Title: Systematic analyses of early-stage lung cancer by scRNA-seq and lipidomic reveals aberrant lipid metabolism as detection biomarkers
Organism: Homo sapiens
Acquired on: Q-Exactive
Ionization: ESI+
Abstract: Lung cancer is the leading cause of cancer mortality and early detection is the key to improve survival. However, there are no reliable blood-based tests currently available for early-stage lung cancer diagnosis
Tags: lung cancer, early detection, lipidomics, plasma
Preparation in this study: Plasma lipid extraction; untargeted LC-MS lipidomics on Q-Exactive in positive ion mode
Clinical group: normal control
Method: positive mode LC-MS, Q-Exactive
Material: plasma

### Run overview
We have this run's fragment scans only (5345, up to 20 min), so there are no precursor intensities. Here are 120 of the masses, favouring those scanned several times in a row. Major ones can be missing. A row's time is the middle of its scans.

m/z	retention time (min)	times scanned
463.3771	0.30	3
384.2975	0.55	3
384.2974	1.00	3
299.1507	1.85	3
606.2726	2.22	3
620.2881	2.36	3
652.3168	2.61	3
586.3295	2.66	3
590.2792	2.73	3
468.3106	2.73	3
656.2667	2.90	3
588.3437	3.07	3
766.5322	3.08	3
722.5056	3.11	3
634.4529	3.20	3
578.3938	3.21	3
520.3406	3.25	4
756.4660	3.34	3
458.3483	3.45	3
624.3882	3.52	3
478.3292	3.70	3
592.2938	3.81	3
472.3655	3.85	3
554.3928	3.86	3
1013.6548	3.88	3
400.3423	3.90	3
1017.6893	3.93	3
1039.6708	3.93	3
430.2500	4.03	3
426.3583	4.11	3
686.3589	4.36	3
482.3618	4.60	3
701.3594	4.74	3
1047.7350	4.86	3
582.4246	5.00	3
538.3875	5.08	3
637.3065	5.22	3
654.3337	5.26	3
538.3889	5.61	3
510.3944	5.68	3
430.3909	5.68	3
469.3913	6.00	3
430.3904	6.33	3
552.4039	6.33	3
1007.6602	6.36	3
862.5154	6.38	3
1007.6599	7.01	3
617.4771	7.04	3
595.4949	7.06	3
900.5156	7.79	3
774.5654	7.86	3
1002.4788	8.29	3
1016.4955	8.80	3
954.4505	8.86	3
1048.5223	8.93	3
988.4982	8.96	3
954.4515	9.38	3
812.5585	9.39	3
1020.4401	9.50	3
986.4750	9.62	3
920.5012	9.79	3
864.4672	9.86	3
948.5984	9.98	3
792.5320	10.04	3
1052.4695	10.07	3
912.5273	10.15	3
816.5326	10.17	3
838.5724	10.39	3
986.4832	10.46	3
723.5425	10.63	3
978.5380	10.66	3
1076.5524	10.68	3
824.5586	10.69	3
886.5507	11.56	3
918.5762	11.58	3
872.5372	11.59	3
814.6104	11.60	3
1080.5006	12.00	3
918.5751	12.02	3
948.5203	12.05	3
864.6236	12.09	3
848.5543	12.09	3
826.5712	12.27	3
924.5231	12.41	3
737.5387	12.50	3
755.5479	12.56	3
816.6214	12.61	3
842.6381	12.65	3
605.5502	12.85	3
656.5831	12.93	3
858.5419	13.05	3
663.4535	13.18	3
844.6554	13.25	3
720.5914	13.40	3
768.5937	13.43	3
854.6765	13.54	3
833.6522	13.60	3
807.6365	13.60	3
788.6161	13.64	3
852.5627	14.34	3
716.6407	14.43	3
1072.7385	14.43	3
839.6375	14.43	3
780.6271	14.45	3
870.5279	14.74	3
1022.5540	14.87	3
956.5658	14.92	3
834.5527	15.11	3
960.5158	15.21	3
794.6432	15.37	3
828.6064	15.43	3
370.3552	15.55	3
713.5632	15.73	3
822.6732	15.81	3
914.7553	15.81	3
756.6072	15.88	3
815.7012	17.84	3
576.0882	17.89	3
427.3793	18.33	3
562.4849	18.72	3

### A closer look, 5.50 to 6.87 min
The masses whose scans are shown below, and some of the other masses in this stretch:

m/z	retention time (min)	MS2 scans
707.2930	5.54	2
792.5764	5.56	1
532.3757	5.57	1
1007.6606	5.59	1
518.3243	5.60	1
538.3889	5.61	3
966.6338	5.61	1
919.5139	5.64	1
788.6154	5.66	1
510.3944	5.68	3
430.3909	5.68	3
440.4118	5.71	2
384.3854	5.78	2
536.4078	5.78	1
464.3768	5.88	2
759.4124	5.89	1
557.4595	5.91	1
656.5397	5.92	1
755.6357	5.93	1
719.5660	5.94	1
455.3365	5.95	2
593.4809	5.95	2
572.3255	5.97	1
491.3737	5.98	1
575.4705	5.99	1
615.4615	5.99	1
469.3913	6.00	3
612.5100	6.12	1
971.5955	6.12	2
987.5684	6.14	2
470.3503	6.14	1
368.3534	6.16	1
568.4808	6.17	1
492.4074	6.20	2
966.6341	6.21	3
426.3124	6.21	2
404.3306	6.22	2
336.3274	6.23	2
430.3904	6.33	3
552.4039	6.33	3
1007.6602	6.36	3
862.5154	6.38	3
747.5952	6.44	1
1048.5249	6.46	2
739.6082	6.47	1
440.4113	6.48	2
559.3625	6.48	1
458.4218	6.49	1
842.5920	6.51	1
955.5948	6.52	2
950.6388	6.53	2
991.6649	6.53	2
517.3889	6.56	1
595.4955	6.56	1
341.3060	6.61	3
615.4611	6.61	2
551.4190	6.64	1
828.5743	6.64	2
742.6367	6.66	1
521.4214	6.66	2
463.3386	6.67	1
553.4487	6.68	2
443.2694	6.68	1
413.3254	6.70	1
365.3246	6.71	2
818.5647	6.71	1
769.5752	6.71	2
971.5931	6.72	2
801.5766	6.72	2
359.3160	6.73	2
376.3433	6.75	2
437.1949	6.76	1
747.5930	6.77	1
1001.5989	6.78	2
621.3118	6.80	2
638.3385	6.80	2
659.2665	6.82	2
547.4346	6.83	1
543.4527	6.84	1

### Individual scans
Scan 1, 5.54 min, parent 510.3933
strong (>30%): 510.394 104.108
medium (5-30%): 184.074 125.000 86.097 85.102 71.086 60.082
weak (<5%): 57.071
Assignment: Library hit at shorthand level: LPC O-18:0 | C26H56NO6P | [M+H]+. Class: ether lysophosphatidylcholine.
Fragment ions: 57.071 C4H9+; 60.082 C3H10N+; 71.086 C5H11+; 85.102 C6H13+; 86.097 C5H12N+; 104.108 C5H14NO+; 125.000 C2H6O4P+; 510.394 C26H57NO6P+ (precursor)

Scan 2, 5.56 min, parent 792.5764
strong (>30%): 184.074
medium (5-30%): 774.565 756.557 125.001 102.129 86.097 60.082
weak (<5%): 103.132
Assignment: Lipid PC 34:1;O2 (C42H82NO10P, [M+H]+); chains and positions are not fixed. (p = 0.94).
Fragment ions: 60.082 C3H10N+; 86.097 C5H12N+; 102.129 C6H16N+; 125.001 C2H6O4P+; 756.557 C42H79NO8P+; 774.565 C42H81NO9P+

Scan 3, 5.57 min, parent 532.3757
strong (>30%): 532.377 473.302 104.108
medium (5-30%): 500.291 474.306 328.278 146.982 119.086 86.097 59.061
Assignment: Ion C26H56NNaO6P+, likely [M+Na]+ of C26H56NO6P; structure open. (p = 0.99). Likely class: Glycerophospholipids.
Fragment ions: 86.097 C5H12N+; 104.108 C5H14NO+; 119.086 C9H11+; 146.982 C2H5NaO4P+; 473.302 C23H47NaO6P+; 532.377 C26H56NNaO6P+ (precursor)

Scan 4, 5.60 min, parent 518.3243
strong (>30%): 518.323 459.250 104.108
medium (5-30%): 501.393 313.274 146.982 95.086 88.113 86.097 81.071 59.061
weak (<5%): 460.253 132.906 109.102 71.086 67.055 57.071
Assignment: Lipid LPC 16:0 (C24H50NO7P, [M+Na]+), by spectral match.
Fragment ions: 57.071 C4H9+; 67.055 C5H7+; 71.086 C5H11+; 81.071 C6H9+; 86.097 C5H12N+; 95.086 C7H11+; 104.108 C5H14NO+; 109.102 C8H13+; 146.982 C2H5NaO4P+; 313.274 C19H37O3+; 459.250 C21H41NaO7P+; 518.323 C24H50NNaO7P+ (precursor)

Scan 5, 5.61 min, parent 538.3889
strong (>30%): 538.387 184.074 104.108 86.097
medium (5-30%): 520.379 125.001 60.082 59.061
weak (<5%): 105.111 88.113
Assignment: lysophosphatidylcholine; LPC 19:0; C27H56NO7P; [M+H]+.
Fragment ions: 60.082 C3H10N+; 86.097 C5H12N+; 88.113 C5H14N+; 104.108 C5H14NO+; 125.001 C2H6O4P+; 520.379 C27H55NO6P+; 538.387 C27H57NO7P+ (precursor)

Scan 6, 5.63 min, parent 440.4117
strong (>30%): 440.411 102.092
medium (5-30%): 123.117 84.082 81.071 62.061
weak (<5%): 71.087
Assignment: Formula only (level 4): C27H53NO3, [M+H]+.
Fragment ions: 62.061 C2H8NO+; 71.087 C5H11+; 81.071 C6H9+; 84.082 C5H10N+; 102.092 C5H12NO+; 123.117 C9H15+; 440.411 C27H54NO3+ (precursor)

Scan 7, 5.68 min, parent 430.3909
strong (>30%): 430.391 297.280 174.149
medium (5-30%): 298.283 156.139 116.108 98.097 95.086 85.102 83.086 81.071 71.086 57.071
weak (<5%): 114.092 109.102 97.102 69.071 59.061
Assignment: Ion C25H52NO4+, likely [M+H]+ of C25H51NO4; structure open. (p = 0.96). Likely class: Fatty Acyls.
Structure candidates for C25H51NO4 [M+H]+, most likely first: CCCCCCCCCCCCCCCC(=O)OC(C)CN(CC(C)O)CC(C)O (in silico), p=0.19; none of these, p=0.81
Fragment ions: 57.071 C4H9+; 69.071 C5H9+; 71.086 C5H11+; 81.071 C6H9+; 83.086 C6H11+; 85.102 C6H13+; 95.086 C7H11+; 97.102 C7H13+; 98.097 C6H12N+; 109.102 C8H13+; 114.092 C6H12NO+; 116.108 C6H14NO+; 156.139 C9H18NO+; 174.149 C9H20NO2+; 297.280 C19H37O2+; 430.391 C25H52NO4+ (precursor)

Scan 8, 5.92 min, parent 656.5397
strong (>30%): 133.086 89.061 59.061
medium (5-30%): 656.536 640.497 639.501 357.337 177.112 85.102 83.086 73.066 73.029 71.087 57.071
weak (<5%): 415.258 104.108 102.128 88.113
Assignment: Small ions: 89.061 C4H9O2+, 85.102 C6H13+, 83.086 C6H11+, 73.029 C3H5O2+, 71.087 C5H11+, 59.061 C2H7N2+, 57.071 C4H9+. Commonly read as 89.061 (polyethylene glycol unit), though other structures fit.

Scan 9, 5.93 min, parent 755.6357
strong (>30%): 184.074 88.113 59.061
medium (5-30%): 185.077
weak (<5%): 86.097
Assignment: Small ions: 88.113 C5H14N+, 59.061 C2H7N2+.

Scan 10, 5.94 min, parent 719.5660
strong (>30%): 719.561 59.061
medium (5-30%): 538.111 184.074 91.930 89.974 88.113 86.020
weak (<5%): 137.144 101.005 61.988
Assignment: Small ions: 88.113 C5H14N+, 59.061 C2H7N2+.

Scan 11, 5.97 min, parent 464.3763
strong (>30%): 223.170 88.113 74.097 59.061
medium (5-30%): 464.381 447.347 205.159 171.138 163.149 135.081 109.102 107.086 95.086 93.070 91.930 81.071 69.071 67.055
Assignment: Tentative formulas, best first: C28H50NO4+, score 0.34. Small ions: 163.149 C12H19+, 109.102 C8H13+, 107.086 C8H11+, 95.086 C7H11+, 93.070 C7H9+, 88.113 C5H14N+, 81.071 C6H9+, 74.097 C4H12N+, 69.071 C5H9+, 67.055 C5H7+, 59.061 C2H7N2+.

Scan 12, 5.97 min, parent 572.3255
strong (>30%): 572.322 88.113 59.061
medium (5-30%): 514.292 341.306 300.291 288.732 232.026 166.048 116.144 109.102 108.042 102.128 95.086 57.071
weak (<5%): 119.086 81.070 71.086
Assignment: Small ions: 116.144 C7H18N+, 109.102 C8H13+, 102.128 C6H16N+, 95.086 C7H11+, 88.113 C5H14N+, 59.061 C2H7N2+, 57.071 C4H9+.

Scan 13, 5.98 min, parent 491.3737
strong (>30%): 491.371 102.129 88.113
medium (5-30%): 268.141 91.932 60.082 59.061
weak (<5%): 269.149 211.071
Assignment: Best ion formula, uncertain: C28H52NaO5+. This ion alone may not settle the call. Much of the strong signal is not assigned to this ion.

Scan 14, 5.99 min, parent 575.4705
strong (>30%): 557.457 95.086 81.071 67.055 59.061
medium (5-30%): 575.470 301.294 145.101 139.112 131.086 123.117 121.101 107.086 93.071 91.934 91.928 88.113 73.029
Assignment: Best ion formula, uncertain: C36H63O5+. The call may need more than this one scan. (p = 0.58).
Fragment ions: 67.055 C5H7+; 73.029 C3H5O2+; 81.071 C6H9+; 93.071 C7H9+; 95.086 C7H11+; 107.086 C8H11+; 121.101 C9H13+; 123.117 C9H15+; 131.086 C10H11+; 139.112 C9H15O+; 557.457 C36H61O4+; 575.470 C36H63O5+ (precursor)

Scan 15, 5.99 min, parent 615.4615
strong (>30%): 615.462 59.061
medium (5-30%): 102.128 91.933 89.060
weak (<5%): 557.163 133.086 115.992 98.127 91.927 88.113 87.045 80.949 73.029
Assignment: Best ion formula, uncertain: C36H64NaO6+. This ion alone may not settle the call.

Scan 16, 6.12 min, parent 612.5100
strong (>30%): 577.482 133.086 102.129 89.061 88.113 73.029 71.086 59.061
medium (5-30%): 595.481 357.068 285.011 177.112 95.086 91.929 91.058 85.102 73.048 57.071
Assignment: The ion is C32H70NO9+. (p = 0.99). Likely class: Organooxygen compounds.
Fragment ions: 57.071 C4H9+; 71.086 C5H11+; 73.029 C3H5O2+; 85.102 C6H13+; 95.086 C7H11+; 595.481 C32H67O9+

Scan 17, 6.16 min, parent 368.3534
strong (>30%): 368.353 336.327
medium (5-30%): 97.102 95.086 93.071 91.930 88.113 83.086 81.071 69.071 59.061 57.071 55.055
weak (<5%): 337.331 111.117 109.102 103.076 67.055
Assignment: Ion C23H46NO2+, likely [M+H]+ of C23H45NO2; structure open. (p = 0.92).
Fragment ions: 55.055 C4H7+; 57.071 C4H9+; 67.055 C5H7+; 69.071 C5H9+; 81.071 C6H9+; 83.086 C6H11+; 88.113 C5H14N+; 93.071 C7H9+; 95.086 C7H11+; 97.102 C7H13+; 103.076 C5H11O2+; 109.102 C8H13+; 111.117 C8H15+; 336.327 C22H42NO+; 368.353 C23H46NO2+ (precursor)

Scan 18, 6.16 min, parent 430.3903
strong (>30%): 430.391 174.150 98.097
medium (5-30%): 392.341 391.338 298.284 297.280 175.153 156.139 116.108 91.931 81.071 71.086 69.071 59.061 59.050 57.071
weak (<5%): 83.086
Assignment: Ion C25H52NO4+, likely [M+H]+ of C25H51NO4; structure open. (p = 0.97).
Structure candidates for C25H51NO4 [M+H]+, most likely first: CCCCCCCCCCCCCCCC(=O)OC(C)CN(CC(C)O)CC(C)O (in silico), p=0.19; none of these, p=0.81
Fragment ions: 57.071 C4H9+; 59.050 C3H7O+; 69.071 C5H9+; 71.086 C5H11+; 81.071 C6H9+; 83.086 C6H11+; 98.097 C6H12N+; 116.108 C6H14NO+; 156.139 C9H18NO+; 174.150 C9H20NO2+; 297.280 C19H37O2+; 430.391 C25H52NO4+ (precursor)

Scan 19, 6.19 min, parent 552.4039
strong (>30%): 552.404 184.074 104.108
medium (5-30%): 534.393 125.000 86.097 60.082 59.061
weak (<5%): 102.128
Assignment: LPC 20:0, C28H58NO7P, [M+H]+; lysophosphatidylcholine by its class-specific fragments. Branching and the place of the chain on the backbone are not determined.
Fragment ions: 60.082 C3H10N+; 86.097 C5H12N+; 102.128 C6H16N+; 104.108 C5H14NO+; 125.000 C2H6O4P+; 534.393 C28H57NO6P+; 552.404 C28H59NO7P+ (precursor)

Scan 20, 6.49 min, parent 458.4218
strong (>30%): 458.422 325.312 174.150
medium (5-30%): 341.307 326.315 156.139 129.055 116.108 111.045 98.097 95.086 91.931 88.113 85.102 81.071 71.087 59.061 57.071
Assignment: The ion is C27H56NO4+. (p = 0.98). Likely class: Fatty Acyls.
Fragment ions: 57.071 C4H9+; 71.087 C5H11+; 81.071 C6H9+; 85.102 C6H13+; 88.113 C5H14N+; 95.086 C7H11+; 98.097 C6H12N+; 111.045 C6H7O2+; 116.108 C6H14NO+; 129.055 C6H9O3+; 156.139 C9H18NO+; 174.150 C9H20NO2+; 325.312 C21H41O2+; 341.307 C21H41O3+; 458.422 C27H56NO4+ (precursor)

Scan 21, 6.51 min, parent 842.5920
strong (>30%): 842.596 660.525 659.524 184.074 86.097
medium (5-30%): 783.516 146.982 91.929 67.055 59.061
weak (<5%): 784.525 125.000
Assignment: Formula C44H86NO10P ([M+Na]+), rings plus double bonds: 3. No structure assigned.
Fragment ions: 67.055 C5H7+; 86.097 C5H12N+; 146.982 C2H5NaO4P+; 783.516 C41H77NaO10P+; 842.596 C44H86NNaO10P+ (precursor)

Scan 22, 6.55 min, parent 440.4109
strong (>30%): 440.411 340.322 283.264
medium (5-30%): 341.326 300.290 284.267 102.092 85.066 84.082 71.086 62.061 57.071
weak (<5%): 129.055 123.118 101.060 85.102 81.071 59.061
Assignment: Ion C27H54NO3+, likely [M+H]+ of C27H53NO3; structure open. (p = 0.95). Likely class: Fatty Acyls.
Structure candidates for C27H53NO3 [M+H]+, most likely first: CCCCCCCCCCCCCCCC(=O)OCCN1C(C)(C)CC(O)CC1(C)C (in silico), p=0.20; none of these, p=0.80
Fragment ions: 57.071 C4H9+; 62.061 C2H8NO+; 71.086 C5H11+; 81.071 C6H9+; 84.082 C5H10N+; 85.066 C5H9O+; 85.102 C6H13+; 101.060 C5H9O2+; 102.092 C5H12NO+; 123.118 C9H15+; 129.055 C6H9O3+; 283.264 C18H35O2+; 300.290 C18H38NO2+; 340.322 C21H42NO2+; 440.411 C27H54NO3+ (precursor)

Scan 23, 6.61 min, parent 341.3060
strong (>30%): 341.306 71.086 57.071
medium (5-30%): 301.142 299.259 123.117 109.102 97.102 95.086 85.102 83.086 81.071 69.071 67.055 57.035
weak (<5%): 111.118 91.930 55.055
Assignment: Lipid MG 18:0 (C21H42O4, [M+H-H2O]+); chains and positions are not fixed. (p = 0.90).
Fragment ions: 55.055 C4H7+; 57.035 C3H5O+; 57.071 C4H9+; 67.055 C5H7+; 69.071 C5H9+; 71.086 C5H11+; 81.071 C6H9+; 83.086 C6H11+; 85.102 C6H13+; 95.086 C7H11+; 97.102 C7H13+; 109.102 C8H13+; 111.118 C8H15+; 123.117 C9H15+; 299.259 C18H35O3+; 341.306 C21H41O3+ (precursor)

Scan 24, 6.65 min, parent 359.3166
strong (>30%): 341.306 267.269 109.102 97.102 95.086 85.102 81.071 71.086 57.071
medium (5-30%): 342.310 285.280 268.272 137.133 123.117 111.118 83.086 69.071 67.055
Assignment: [M+H]+ of MG 18:0, C21H42O4; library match, given at the level the spectrum supports. Branching and the place of the chain on the backbone are not determined. Compound class: monoacylglycerol.
Fragment ions: 57.071 C4H9+; 67.055 C5H7+; 69.071 C5H9+; 71.086 C5H11+; 81.071 C6H9+; 83.086 C6H11+; 85.102 C6H13+; 95.086 C7H11+; 97.102 C7H13+; 109.102 C8H13+; 111.118 C8H15+; 123.117 C9H15+; 137.133 C10H17+; 267.269 C18H35O+; 285.280 C18H37O2+; 341.306 C21H41O3+

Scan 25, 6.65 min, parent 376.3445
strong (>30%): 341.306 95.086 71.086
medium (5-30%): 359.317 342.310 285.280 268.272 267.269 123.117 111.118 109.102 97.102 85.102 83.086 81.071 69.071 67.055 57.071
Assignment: Appears at about the same time as scan 24, and the two masses fit one molecule, C21H42O4, as [M+H]+ there and [M+NH4]+ here. Tentative: MG 18:0 (C21H42O4, [M+NH4]+). Belongs to monoacylglycerol.
Fragment ions: 71.086 C5H11+; 81.071 C6H9+; 83.086 C6H11+; 85.102 C6H13+; 95.086 C7H11+; 97.102 C7H13+; 109.102 C8H13+; 111.118 C8H15+; 123.117 C9H15+; 267.269 C18H35O+; 285.280 C18H37O2+; 341.306 C21H41O3+

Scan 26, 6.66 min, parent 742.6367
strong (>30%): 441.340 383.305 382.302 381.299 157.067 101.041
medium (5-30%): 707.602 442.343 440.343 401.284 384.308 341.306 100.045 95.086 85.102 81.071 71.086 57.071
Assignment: Formula only (level 4): ion C47H84NO5+; adduct uncertain.
Fragment ions: 57.071 C4H9+; 71.086 C5H11+; 81.071 C6H9+; 85.102 C6H13+; 95.086 C7H11+; 341.306 C21H41O3+; 401.284 C29H37O+; 440.343 C25H46NO5+; 441.340 C29H45O3+; 707.602 C47H79O4+

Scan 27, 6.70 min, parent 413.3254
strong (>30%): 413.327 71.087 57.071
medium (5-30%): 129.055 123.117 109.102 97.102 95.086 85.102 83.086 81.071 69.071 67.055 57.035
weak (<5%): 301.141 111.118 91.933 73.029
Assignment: The ion is C24H45O5+. (p = 0.97).
Fragment ions: 57.035 C3H5O+; 57.071 C4H9+; 67.055 C5H7+; 69.071 C5H9+; 71.087 C5H11+; 73.029 C3H5O2+; 81.071 C6H9+; 83.086 C6H11+; 85.102 C6H13+; 95.086 C7H11+; 97.102 C7H13+; 109.102 C8H13+; 111.118 C8H15+; 123.117 C9H15+; 129.055 C6H9O3+; 413.327 C24H45O5+ (precursor)

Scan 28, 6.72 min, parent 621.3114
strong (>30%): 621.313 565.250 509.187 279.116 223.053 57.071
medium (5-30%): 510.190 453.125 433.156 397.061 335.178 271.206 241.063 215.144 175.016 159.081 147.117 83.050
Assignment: The ion is C33H51O7P2+. (p = 0.98). Likely class: Benzene and substituted derivatives.
Fragment ions: 57.071 C4H9+; 83.050 C5H7O+; 147.117 C11H15+; 159.081 C11H11O+; 175.016 C6H8O4P+; 215.144 C15H19O+; 241.063 C11H14O4P+; 271.206 C19H27O+; 397.061 C17H19O7P2+; 433.156 C19H31O7P2+; 453.125 C21H27O7P2+; 509.187 C25H35O7P2+; 565.250 C29H43O7P2+; 621.313 C33H51O7P2+ (precursor)

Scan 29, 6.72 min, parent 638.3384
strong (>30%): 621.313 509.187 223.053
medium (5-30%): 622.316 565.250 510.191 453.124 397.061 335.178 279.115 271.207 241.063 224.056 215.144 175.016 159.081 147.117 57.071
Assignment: [M+NH4]+ of C33H50O7P2; best candidate, uncertain: CC(C)(C)c1ccc(OP2OCC3(CO2)COP(=O)(Oc2ccc(C(C)(C)C)cc2C(C)(C)C)OC3)c(C(C)(C)C)c1. (p = 0.55).
Structure candidates for C33H50O7P2 [M+NH4]+, most likely first: CC(C)(C)c1ccc(OP2OCC3(CO2)COP(=O)(Oc2ccc(C(C)(C)C)cc2C(C)(C)C)OC3)c(C(C)(C)C)c1, p=0.55; none of these, p=0.45
Fragment ions: 57.071 C4H9+; 147.117 C11H15+; 159.081 C11H11O+; 175.016 C6H8O4P+; 215.144 C15H19O+; 241.063 C11H14O4P+; 271.207 C19H27O+; 397.061 C17H19O7P2+; 453.124 C21H27O7P2+; 509.187 C25H35O7P2+; 565.250 C29H43O7P2+; 621.313 C33H51O7P2+

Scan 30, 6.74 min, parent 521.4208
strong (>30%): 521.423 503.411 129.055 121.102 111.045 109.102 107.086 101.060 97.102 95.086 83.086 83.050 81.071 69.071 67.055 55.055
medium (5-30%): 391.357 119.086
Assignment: Precursor ion composition C32H57O5+; no structure assigned.
Fragment ions: 55.055 C4H7+; 67.055 C5H7+; 69.071 C5H9+; 81.071 C6H9+; 83.050 C5H7O+; 83.086 C6H11+; 95.086 C7H11+; 97.102 C7H13+; 101.060 C5H9O2+; 107.086 C8H11+; 109.102 C8H13+; 111.045 C6H7O2+; 119.086 C9H11+; 121.102 C9H13+; 129.055 C6H9O3+; 503.411 C32H55O4+; 521.423 C32H57O5+ (precursor)

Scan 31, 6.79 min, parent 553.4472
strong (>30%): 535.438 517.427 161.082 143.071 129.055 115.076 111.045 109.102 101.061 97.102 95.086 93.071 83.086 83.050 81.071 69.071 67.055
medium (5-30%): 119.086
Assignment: Formula only (level 4): ion C33H61O6+; adduct uncertain.
Fragment ions: 67.055 C5H7+; 69.071 C5H9+; 81.071 C6H9+; 83.050 C5H7O+; 83.086 C6H11+; 93.071 C7H9+; 95.086 C7H11+; 97.102 C7H13+; 101.061 C5H9O2+; 109.102 C8H13+; 111.045 C6H7O2+; 115.076 C6H11O2+; 119.086 C9H11+; 129.055 C6H9O3+; 143.071 C7H11O3+; 161.082 C7H13O4+; 517.427 C33H57O4+; 535.438 C33H59O5+

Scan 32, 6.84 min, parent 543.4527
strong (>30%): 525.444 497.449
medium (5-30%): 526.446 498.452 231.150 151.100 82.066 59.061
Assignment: Level 4: C34H58N2O3 | [M+H]+.
Fragment ions: 59.061 C2H7N2+; 82.066 C5H8N+; 231.150 C14H19N2O+; 497.449 C33H57N2O+; 525.444 C34H57N2O2+

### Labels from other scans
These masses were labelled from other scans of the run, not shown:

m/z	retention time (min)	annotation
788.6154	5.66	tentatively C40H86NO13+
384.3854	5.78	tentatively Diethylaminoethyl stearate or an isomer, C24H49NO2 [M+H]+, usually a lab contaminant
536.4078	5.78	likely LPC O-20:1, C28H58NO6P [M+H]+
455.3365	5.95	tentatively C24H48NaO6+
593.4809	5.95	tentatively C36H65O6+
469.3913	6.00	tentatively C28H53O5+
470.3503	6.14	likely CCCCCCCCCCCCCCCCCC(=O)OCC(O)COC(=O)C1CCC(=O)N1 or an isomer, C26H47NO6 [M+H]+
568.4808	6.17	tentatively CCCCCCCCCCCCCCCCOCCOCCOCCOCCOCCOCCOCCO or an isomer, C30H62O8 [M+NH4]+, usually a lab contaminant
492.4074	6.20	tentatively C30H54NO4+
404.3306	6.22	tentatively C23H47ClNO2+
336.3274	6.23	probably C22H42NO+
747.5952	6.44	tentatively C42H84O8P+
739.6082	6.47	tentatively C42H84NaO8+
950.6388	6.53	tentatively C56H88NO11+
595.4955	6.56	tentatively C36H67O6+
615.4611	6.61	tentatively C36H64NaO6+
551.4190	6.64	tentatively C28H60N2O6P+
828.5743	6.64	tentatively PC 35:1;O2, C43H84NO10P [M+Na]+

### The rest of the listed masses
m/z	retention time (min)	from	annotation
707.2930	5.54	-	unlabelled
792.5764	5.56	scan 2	PC 34:1;O2, C42H82NO10P [M+H]+
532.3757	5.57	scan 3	probably C26H56NO6P [M+Na]+
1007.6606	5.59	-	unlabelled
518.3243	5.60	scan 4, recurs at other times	putatively LPC 16:0, C24H50NO7P [M+Na]+ (perhaps background, or a peak's tail)
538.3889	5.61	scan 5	LPC 19:0, C27H56NO7P [M+H]+
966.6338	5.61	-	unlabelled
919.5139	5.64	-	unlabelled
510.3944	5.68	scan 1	putatively LPC O-18:0, C26H56NO6P [M+H]+
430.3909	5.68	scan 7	probably C25H51NO4 [M+H]+
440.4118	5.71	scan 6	probably C27H53NO3 [M+H]+
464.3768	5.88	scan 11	unlabelled
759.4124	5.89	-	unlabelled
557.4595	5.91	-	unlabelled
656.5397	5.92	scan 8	unlabelled
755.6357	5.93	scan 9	unlabelled
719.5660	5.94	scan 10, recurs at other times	unlabelled (perhaps background, or a peak's tail)
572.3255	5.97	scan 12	unlabelled
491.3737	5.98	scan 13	tentatively C28H52NaO5+ (the spectrum may be mixed)
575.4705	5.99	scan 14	tentatively C36H63O5+
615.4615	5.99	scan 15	tentatively C36H64NaO6+
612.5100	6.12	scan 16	C32H70NO9+
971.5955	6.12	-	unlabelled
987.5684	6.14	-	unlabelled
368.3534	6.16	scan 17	probably C23H45NO2 [M+H]+
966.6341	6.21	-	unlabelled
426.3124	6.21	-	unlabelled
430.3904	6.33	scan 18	probably C25H51NO4 [M+H]+
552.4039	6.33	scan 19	LPC 20:0, C28H58NO7P [M+H]+
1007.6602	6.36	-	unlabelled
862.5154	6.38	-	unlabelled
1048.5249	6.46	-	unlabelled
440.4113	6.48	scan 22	probably C27H53NO3 [M+H]+
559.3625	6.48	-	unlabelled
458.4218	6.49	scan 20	C27H56NO4+
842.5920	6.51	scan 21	probably C44H86NO10P [M+Na]+
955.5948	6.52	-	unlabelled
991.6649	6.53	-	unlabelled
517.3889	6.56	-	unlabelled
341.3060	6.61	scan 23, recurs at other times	MG 18:0, C21H42O4 [M+H-H2O]+ (perhaps background, or a peak's tail)
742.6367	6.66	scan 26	C47H84NO5+
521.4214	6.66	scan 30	C32H57O5+
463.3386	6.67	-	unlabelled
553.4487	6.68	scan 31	C33H61O6+
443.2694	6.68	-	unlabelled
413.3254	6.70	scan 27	C24H45O5+
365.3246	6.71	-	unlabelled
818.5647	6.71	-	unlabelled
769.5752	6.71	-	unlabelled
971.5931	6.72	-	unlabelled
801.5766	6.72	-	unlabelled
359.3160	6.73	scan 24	putatively MG 18:0, C21H42O4 [M+H]+
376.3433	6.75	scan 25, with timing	probably [M+NH4]+ of the molecule that gives 359.3160 (putatively MG 18:0)
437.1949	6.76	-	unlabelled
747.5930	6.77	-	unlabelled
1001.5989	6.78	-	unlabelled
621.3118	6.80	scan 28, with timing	probably [M+H]+ of the molecule that gives 638.3385 (C33H50O7P2), usually a lab contaminant
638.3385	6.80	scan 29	tentatively CC(C)(C)c1ccc(OP2OCC3(CO2)COP(=O)(Oc2ccc(C(C)(C)C)cc2C(C)(C)C)OC3)c(C(C)(C)C)c1, C33H50O7P2 [M+NH4]+, usually a lab contaminant
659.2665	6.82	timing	probably [M+K]+ of the molecule that gives 638.3385 (C33H50O7P2), usually a lab contaminant
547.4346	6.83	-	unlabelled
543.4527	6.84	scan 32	probably C34H58N2O3 [M+H]+

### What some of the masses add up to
- At 6.73 min, 2 masses probably come from one molecule, putatively MG 18:0 (C21H42O4): 359.3160 [M+H]+ and 376.3433 [M+NH4]+.
- At 6.80 min, 3 masses probably come from one molecule, tentatively CC(C)(C)c1ccc(OP2OCC3(CO2)COP(=O)(Oc2ccc(C(C)(C)C)cc2C(C)(C)C)OC3)c(C(C)(C)C)c1 (C33H50O7P2), usually a lab contaminant: 638.3385 [M+NH4]+, 621.3118 [M+H]+ and 659.2665 [M+K]+.